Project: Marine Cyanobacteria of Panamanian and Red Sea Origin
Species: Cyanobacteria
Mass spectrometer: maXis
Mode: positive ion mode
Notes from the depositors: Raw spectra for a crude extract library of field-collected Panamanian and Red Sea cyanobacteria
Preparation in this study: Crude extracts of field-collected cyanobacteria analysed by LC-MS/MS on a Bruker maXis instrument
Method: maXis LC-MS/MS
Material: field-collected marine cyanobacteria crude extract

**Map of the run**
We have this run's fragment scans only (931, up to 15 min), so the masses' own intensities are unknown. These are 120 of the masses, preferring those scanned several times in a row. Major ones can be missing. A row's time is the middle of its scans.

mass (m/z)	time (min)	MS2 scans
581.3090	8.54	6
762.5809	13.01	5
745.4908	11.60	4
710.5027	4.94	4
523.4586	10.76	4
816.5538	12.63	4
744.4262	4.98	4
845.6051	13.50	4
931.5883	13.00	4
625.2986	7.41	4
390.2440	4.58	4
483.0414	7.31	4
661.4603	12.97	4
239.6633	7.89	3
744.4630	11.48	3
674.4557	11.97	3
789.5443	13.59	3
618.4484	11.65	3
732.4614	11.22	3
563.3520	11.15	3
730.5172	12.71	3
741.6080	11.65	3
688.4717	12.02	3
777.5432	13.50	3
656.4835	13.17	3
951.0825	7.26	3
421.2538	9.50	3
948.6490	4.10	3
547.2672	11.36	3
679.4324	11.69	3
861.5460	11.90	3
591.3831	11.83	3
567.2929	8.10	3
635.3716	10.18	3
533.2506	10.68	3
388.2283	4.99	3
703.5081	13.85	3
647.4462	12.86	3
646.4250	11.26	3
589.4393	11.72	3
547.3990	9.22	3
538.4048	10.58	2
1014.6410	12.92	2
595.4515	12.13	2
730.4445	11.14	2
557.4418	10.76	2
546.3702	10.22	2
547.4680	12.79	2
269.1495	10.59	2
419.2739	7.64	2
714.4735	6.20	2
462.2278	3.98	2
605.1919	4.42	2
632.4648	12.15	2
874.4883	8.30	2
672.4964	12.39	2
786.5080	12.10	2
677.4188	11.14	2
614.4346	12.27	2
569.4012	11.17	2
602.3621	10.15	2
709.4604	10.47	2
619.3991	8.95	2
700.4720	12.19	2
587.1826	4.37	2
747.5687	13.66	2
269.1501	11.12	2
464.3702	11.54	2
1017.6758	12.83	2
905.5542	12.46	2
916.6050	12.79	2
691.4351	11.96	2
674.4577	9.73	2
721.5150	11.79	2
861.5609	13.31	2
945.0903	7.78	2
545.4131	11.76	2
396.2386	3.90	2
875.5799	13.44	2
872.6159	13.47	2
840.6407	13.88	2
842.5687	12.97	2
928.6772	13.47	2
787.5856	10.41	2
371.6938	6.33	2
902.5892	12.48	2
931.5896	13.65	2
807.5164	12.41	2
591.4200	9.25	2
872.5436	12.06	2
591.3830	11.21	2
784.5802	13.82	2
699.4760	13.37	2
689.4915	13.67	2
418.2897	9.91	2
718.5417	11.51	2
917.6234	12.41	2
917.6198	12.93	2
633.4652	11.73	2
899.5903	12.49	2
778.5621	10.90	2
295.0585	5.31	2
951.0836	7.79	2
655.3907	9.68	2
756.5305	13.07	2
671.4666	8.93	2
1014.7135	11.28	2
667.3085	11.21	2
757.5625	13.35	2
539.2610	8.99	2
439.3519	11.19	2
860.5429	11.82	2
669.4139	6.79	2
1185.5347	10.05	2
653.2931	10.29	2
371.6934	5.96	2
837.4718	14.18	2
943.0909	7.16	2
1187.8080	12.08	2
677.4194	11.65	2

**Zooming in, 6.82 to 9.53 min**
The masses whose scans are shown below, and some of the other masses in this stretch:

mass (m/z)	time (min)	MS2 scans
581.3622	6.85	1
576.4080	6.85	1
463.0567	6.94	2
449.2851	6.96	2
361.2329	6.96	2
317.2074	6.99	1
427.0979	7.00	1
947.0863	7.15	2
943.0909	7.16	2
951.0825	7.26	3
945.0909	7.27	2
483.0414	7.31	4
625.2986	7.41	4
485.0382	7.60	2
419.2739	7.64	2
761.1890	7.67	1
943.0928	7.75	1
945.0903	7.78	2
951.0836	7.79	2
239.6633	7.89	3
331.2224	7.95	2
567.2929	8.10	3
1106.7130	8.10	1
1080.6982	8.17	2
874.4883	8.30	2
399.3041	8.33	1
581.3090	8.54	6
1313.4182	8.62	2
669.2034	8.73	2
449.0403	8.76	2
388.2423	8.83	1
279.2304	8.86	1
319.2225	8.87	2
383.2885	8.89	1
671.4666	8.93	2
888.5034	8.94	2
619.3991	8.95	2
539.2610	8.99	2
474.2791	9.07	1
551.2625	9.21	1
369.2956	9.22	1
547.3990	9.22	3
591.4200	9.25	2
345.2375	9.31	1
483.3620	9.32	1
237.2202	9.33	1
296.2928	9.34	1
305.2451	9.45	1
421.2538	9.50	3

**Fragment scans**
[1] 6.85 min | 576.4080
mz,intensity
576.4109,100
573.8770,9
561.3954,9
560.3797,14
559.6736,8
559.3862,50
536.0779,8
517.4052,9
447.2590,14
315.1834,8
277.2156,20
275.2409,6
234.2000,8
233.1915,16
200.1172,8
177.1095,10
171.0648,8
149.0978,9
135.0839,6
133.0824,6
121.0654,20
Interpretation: Ion formula C30H58NO9+; adduct and structure open.
Assigned peaks: 576.4109 precursor; 560.3797 C29H54NO9+ (CH4 lost); 559.3862 C30H55O9+ (NH3 lost); 517.4052 C29H57O7+ (CHNO2 lost); 447.2590 C22H39O9+; 277.2156 C18H29O2+; 233.1915 C16H25O+; 171.0648 C8H11O4+; 149.0978 C10H13O+; 121.0654 C8H9O+

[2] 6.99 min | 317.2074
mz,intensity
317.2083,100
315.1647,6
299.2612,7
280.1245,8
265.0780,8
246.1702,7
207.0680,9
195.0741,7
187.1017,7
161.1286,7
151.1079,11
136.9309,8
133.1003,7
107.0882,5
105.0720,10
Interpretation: Best ion formula, uncertain: C18H30NaO3+. Another ion of the same compound would help confirm this.

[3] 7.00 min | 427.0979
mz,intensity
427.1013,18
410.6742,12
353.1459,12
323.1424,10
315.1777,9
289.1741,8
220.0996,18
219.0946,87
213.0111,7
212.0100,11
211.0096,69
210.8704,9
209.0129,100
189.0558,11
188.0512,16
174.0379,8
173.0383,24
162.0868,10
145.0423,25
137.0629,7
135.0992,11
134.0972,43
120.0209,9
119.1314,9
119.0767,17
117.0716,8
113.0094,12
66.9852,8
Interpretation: Likely Dechlorobarbamide, COC(=CC(=O)N(C)C(Cc1ccccc1)c1nccs1)CC(C)C(Cl)Cl (C20H24Cl2N2O2S, [M+H]+).
Candidates for C20H24Cl2N2O2S [M+H]+, with the chance of each: Dechlorobarbamide, COC(=CC(=O)N(C)C(Cc1ccccc1)c1nccs1)CC(C)C(Cl)Cl: 0.72; something else: 0.28
Assigned peaks: 427.1013 precursor; 289.1741 C17H25N2S+; 174.0379 C10H8NS+; 137.0629 C5H13O2S+; 134.0972 C9H12N+; 120.0209 C4H7ClNO+; 66.9852 H3O2S+

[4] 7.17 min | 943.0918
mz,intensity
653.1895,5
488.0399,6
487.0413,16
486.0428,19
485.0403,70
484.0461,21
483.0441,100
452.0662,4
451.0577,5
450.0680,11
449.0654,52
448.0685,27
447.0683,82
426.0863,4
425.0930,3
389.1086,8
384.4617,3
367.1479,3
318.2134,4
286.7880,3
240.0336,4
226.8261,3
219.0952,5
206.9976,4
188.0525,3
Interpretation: Best ion formula, uncertain: C40H46Cl6N4NaO4S2+.

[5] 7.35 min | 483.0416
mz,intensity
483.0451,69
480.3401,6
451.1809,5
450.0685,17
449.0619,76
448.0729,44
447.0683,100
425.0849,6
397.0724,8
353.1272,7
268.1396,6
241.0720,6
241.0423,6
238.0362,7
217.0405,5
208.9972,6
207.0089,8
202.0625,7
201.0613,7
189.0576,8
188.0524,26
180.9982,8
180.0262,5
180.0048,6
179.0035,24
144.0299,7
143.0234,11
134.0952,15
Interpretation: Tentatively Barbamide, COC(=CC(=O)N(C)C(Cc1ccccc1)c1nccs1)CC(C)C(Cl)(Cl)Cl (C20H23Cl3N2O2S, [M+Na]+).
Candidates for C20H23Cl3N2O2S [M+Na]+, with the chance of each: Barbamide, COC(=CC(=O)N(C)C(Cc1ccccc1)c1nccs1)CC(C)C(Cl)(Cl)Cl: 0.59; something else: 0.41
Assigned peaks: 483.0451 precursor; 447.0683 C20H22Cl2N2NaO2S+ (HCl lost); 425.0849 C20H23Cl2N2O2S+ (ClNa lost); 353.1272 C20H23ClNaO2+; 238.0362 C7H15Cl2NNaO2+; 208.9972 C8H11Cl2S+; 207.0089 C7H9Cl2N2O+; 180.0262 C6H11ClNOS+

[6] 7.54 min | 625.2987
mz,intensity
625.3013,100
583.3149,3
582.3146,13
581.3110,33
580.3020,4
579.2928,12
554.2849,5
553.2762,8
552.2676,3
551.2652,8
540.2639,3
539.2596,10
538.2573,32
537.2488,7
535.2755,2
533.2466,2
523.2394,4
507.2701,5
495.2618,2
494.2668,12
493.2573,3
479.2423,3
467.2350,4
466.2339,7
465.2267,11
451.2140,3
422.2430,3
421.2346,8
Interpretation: Likely formula C36H40N4O6 ([M+H]+, ion C36H41N4O6+). Class: Tetrapyrroles and derivatives.
Assigned peaks: 625.3013 precursor; 581.3110 C35H41N4O4+ (CO2 lost); 579.2928 C35H39N4O4+ (CH2O2 lost); 554.2849 C35H40NO5+ (CHN3O lost); 551.2652 C33H35N4O4+ (C3H6O2 lost); 538.2573 C34H36NO5+ (C2H5N3O lost); 537.2488 C32H33N4O4+ (C4H8O2 lost); 533.2466 C34H33N2O4+ (C2H8N2O2 lost); 523.2394 C31H31N4O4+

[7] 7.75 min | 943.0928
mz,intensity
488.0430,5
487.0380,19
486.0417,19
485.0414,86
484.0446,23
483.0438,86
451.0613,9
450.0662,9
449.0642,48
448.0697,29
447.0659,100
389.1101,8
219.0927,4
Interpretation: Best ion formula, uncertain: C40H46Cl6N4NaO4S2+.

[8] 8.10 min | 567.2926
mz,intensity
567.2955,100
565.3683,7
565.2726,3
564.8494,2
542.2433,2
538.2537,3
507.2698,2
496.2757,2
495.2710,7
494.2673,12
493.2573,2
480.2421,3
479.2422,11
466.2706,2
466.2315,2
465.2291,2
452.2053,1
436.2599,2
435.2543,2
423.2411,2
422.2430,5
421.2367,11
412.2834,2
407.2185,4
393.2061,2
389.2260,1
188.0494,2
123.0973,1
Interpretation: Likely formula C34H38N4O4 ([M+H]+, ion C34H39N4O4+).
Assigned peaks: 567.2955 precursor; 495.2710 C31H35N4O2+ (C3H4O2 lost); 494.2673 C33H36NO3+ (CH3N3O lost); 493.2573 C31H33N4O2+ (C3H6O2 lost); 479.2422 C30H31N4O2+ (C4H8O2 lost); 466.2315 C33H28N3+; 465.2291 C29H29N4O2+; 452.2053 C33H26NO+; 435.2543 C29H31N4+

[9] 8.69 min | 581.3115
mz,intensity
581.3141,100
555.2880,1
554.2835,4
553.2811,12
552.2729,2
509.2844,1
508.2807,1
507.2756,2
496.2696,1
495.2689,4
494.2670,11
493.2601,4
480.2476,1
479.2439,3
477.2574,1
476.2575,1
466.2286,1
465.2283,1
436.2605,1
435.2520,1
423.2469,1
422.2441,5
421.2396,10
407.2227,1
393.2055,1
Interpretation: Likely formula C35H40N4O4 ([M+H]+, ion C35H41N4O4+).
Assigned peaks: 581.3141 precursor; 553.2811 C33H37N4O4+ (C2H4 lost); 509.2844 C33H37N2O3+ (C2H4N2O lost); 508.2807 C34H38NO3+ (CH3N3O lost); 507.2756 C32H35N4O2+ (C3H6O2 lost); 494.2670 C33H36NO3+ (C2H5N3O lost); 493.2601 C31H33N4O2+ (C4H8O2 lost); 479.2439 C30H31N4O2+; 477.2574 C32H33N2O2+

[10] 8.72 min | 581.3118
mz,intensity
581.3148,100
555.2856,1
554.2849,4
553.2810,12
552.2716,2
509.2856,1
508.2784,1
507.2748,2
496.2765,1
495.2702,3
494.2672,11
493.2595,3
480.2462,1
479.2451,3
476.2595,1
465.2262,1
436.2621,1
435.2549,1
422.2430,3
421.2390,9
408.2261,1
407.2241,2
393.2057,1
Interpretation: Likely formula C35H40N4O4 ([M+H]+, ion C35H41N4O4+).
Assigned peaks: 581.3148 precursor; 553.2810 C33H37N4O4+ (C2H4 lost); 507.2748 C32H35N4O2+ (C3H6O2 lost); 494.2672 C33H36NO3+ (C2H5N3O lost); 493.2595 C31H33N4O2+ (C4H8O2 lost); 480.2462 C34H30N3+; 479.2451 C30H31N4O2+; 465.2262 C29H29N4O2+; 435.2549 C29H31N4+; 408.2261 C24H30N3O3+

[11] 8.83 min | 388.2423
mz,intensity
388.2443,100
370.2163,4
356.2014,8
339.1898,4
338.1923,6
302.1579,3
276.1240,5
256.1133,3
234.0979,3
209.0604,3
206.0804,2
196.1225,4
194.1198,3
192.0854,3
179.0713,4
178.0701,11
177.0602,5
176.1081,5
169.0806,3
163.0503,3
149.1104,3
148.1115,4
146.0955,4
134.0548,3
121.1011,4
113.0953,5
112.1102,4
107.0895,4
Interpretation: Best ion formula, uncertain: C21H35NNaO4+. Another ion of the same compound would help confirm this.

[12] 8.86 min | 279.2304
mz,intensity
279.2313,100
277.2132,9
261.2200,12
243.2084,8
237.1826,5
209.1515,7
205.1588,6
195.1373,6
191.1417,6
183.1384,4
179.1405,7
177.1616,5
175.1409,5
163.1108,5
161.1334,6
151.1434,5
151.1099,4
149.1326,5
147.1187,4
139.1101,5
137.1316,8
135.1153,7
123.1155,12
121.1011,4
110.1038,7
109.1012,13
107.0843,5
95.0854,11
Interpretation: Ion formula C18H31O2+; adduct and structure open.
Assigned peaks: 279.2313 precursor; 261.2200 C18H29O+ (H2O lost); 243.2084 C18H27+ (2 H2O lost); 237.1826 C15H25O2+ (C3H6 lost); 209.1515 C13H21O2+ (C5H10 lost); 205.1588 C14H21O+ (C4H10O lost); 195.1373 C12H19O2+ (C6H12 lost); 191.1417 C13H19O+ (C5H12O lost); 183.1384 C11H19O2+ (C7H12 lost); 163.1108 C11H15O+; 161.1334 C12H17+; 151.1099 C10H15O+; 149.1326 C11H17+; 147.1187 C11H15+; 139.1101 C9H15O+; 137.1316 C10H17+; 135.1153 C10H15+; 123.1155 C9H15+; 121.1011 C9H13+; 109.1012 C8H13+; 107.0843 C8H11+; 95.0854 C7H11+

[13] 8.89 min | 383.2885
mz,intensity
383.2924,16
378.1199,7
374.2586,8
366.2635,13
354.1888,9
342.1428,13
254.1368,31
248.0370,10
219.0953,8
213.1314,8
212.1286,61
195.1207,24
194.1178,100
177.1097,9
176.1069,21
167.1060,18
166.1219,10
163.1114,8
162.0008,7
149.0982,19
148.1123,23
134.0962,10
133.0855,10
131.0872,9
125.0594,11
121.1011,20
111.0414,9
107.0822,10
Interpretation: Likely formula C21H35NO4 ([M+NH4]+, ion C21H39N2O4+).
Assigned peaks: 383.2924 precursor; 366.2635 C21H36NO4+ (NH3 lost); 254.1368 C13H20NO4+; 212.1286 C11H18NO3+; 194.1178 C11H16NO2+; 176.1069 C11H14NO+; 167.1060 C10H15O2+; 166.1219 C10H16NO+; 163.1114 C11H15O+; 148.1123 C10H14N+; 134.0962 C9H12N+; 131.0872 C10H11+; 125.0594 C7H9O2+; 121.1011 C9H13+; 107.0822 C3H11N2O2+

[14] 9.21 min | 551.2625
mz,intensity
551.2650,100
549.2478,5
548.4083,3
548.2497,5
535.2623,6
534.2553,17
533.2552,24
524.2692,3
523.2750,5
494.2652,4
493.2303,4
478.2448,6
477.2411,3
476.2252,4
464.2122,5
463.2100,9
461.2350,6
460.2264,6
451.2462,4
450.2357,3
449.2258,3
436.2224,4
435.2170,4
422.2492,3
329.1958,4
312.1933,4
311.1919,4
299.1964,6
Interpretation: Best ion formula, uncertain: C33H35N4O4+.
Assigned peaks: 551.2650 precursor; 533.2552 C33H33N4O3+ (H2O lost); 523.2750 C32H35N4O3+ (CO lost); 478.2448 C31H32N3O2+ (C2H3NO2 lost); 476.2252 C32H30NO3+ (CH5N3O lost); 463.2100 C29H27N4O2+ (C4H8O2 lost); 461.2350 C30H29N4O+ (C3H6O3 lost); 451.2462 C29H31N4O+; 449.2258 C30H29N2O2+; 435.2170 C28H27N4O+; 422.2492 C30H32NO+; 329.1958 C18H25N4O2+

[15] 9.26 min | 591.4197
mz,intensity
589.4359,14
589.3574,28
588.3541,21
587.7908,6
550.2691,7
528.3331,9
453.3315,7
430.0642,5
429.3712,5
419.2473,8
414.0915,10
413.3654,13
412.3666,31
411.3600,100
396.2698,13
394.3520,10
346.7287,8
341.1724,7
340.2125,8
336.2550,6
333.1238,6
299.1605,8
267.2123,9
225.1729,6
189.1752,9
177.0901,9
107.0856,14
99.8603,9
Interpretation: Likely formula C35H58O7 ([M+H]+, ion C35H59O7+). A better scan would help confirm this.
Candidates for C35H58O7 [M+H]+, with the chance of each: CCC(CCC(C)C1CCC2C3C(=O)C=C4CC(OC5OC(CO)C(O)C(O)C5O)CCC4(C)C3CCC12C)C(C)C: 0.34; something else: 0.66
Assigned peaks: 429.3712 C29H49O2+; 419.2473 C24H35O6+; 411.3600 C29H47O+; 267.2123 C20H27+; 177.0901 C11H13O2+; 107.0856 C8H11+

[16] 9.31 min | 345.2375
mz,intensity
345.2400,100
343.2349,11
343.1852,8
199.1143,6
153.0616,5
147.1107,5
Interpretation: Best ion formula, uncertain: C20H34NaO3+. Another ion of the same compound would help confirm this.

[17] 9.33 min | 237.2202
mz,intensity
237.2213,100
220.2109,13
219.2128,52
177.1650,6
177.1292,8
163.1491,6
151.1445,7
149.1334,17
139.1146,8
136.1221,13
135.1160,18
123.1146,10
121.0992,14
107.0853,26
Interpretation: Ion formula C16H29O+; adduct and structure open.
Assigned peaks: 237.2213 precursor; 219.2128 C16H27+ (H2O lost); 177.1650 C13H21+ (C3H8O lost); 163.1491 C12H19+ (C4H10O lost); 149.1334 C11H17+ (C5H12O lost); 135.1160 C10H15+; 107.0853 C8H11+

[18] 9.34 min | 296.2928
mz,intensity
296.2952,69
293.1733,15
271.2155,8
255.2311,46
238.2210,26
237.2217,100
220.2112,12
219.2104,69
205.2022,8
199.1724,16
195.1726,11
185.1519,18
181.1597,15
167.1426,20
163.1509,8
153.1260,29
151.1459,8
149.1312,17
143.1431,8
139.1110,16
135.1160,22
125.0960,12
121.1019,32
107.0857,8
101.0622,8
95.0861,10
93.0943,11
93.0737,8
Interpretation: Best ion formula, uncertain: C19H38NO+.
Assigned peaks: 296.2952 precursor; 237.2217 C16H29O+ (C3H9N lost); 219.2104 C16H27+; 195.1726 C13H23O+; 181.1597 C12H21O+; 167.1426 C11H19O+; 153.1260 C10H17O+; 149.1312 C11H17+; 143.1431 C9H19O+; 139.1110 C9H15O+; 135.1160 C10H15+; 125.0960 C8H13O+; 121.1019 C9H13+; 107.0857 C8H11+; 95.0861 C7H11+

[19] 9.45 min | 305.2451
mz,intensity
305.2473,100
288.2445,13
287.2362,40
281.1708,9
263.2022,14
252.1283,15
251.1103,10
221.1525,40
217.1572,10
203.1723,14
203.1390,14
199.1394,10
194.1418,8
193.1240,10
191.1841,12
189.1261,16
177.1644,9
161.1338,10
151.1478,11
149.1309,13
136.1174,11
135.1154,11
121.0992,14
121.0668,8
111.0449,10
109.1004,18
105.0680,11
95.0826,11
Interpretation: Best ion formula, uncertain: C20H33O2+.
Assigned peaks: 305.2473 precursor; 287.2362 C20H31O+ (H2O lost); 263.2022 C17H27O2+ (C3H6 lost); 221.1525 C14H21O2+ (C6H12 lost); 217.1572 C15H21O+ (C5H12O lost); 193.1240 C12H17O2+; 189.1261 C13H17O+; 177.1644 C13H21+; 161.1338 C12H17+; 151.1478 C11H19+; 149.1309 C11H17+; 135.1154 C10H15+; 111.0449 C6H7O2+; 109.1004 C8H13+; 105.0680 C8H9+

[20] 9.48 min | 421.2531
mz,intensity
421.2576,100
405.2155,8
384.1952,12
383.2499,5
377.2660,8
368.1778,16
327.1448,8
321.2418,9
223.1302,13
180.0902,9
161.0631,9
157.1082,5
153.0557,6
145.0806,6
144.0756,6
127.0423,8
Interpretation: Best ion formula, uncertain: C25H35F2O3+. A better scan would help confirm this.

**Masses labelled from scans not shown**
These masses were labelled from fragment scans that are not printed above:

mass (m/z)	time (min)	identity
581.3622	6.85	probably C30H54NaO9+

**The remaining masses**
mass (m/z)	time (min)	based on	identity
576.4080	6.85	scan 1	C30H58NO9+
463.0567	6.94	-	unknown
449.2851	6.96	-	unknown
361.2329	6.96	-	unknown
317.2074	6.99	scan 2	tentatively C18H30NaO3+
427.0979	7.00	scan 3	likely Dechlorobarbamide, C20H24Cl2N2O2S [M+H]+
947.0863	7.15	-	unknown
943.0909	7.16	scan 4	tentatively C40H46Cl6N4NaO4S2+
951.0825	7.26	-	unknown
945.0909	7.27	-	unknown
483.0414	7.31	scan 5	tentatively Barbamide, C20H23Cl3N2O2S [M+Na]+
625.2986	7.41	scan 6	probably C36H40N4O6 [M+H]+
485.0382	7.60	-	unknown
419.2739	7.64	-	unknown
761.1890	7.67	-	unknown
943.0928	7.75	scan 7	tentatively C40H46Cl6N4NaO4S2+
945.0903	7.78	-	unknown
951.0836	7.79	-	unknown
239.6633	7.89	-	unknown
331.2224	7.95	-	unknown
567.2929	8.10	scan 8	probably C34H38N4O4 [M+H]+
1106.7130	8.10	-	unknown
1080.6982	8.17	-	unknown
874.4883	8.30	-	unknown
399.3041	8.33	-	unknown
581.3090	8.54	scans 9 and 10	probably C35H40N4O4 [M+H]+
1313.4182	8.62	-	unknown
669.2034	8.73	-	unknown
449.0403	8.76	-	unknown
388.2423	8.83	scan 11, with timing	probably [M+Na]+ of the molecule that gives 383.2885 (C21H35NO4)
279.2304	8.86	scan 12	C18H31O2+
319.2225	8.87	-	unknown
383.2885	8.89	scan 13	probably C21H35NO4 [M+NH4]+
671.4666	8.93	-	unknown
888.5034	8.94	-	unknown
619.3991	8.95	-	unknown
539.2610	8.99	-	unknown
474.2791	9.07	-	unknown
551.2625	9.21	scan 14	tentatively C33H35N4O4+
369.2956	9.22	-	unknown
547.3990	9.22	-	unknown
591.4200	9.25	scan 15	probably C35H58O7 [M+H]+
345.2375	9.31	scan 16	tentatively C20H34NaO3+
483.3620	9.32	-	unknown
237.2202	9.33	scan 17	C16H29O+
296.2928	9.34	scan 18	tentatively C19H38NO+
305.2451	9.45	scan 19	tentatively C20H33O2+
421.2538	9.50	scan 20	tentatively C25H35F2O3+

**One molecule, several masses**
- At 8.89 min, 2 masses probably come from one molecule, C21H35NO4: 383.2885 [M+NH4]+ and 388.2423 [M+Na]+.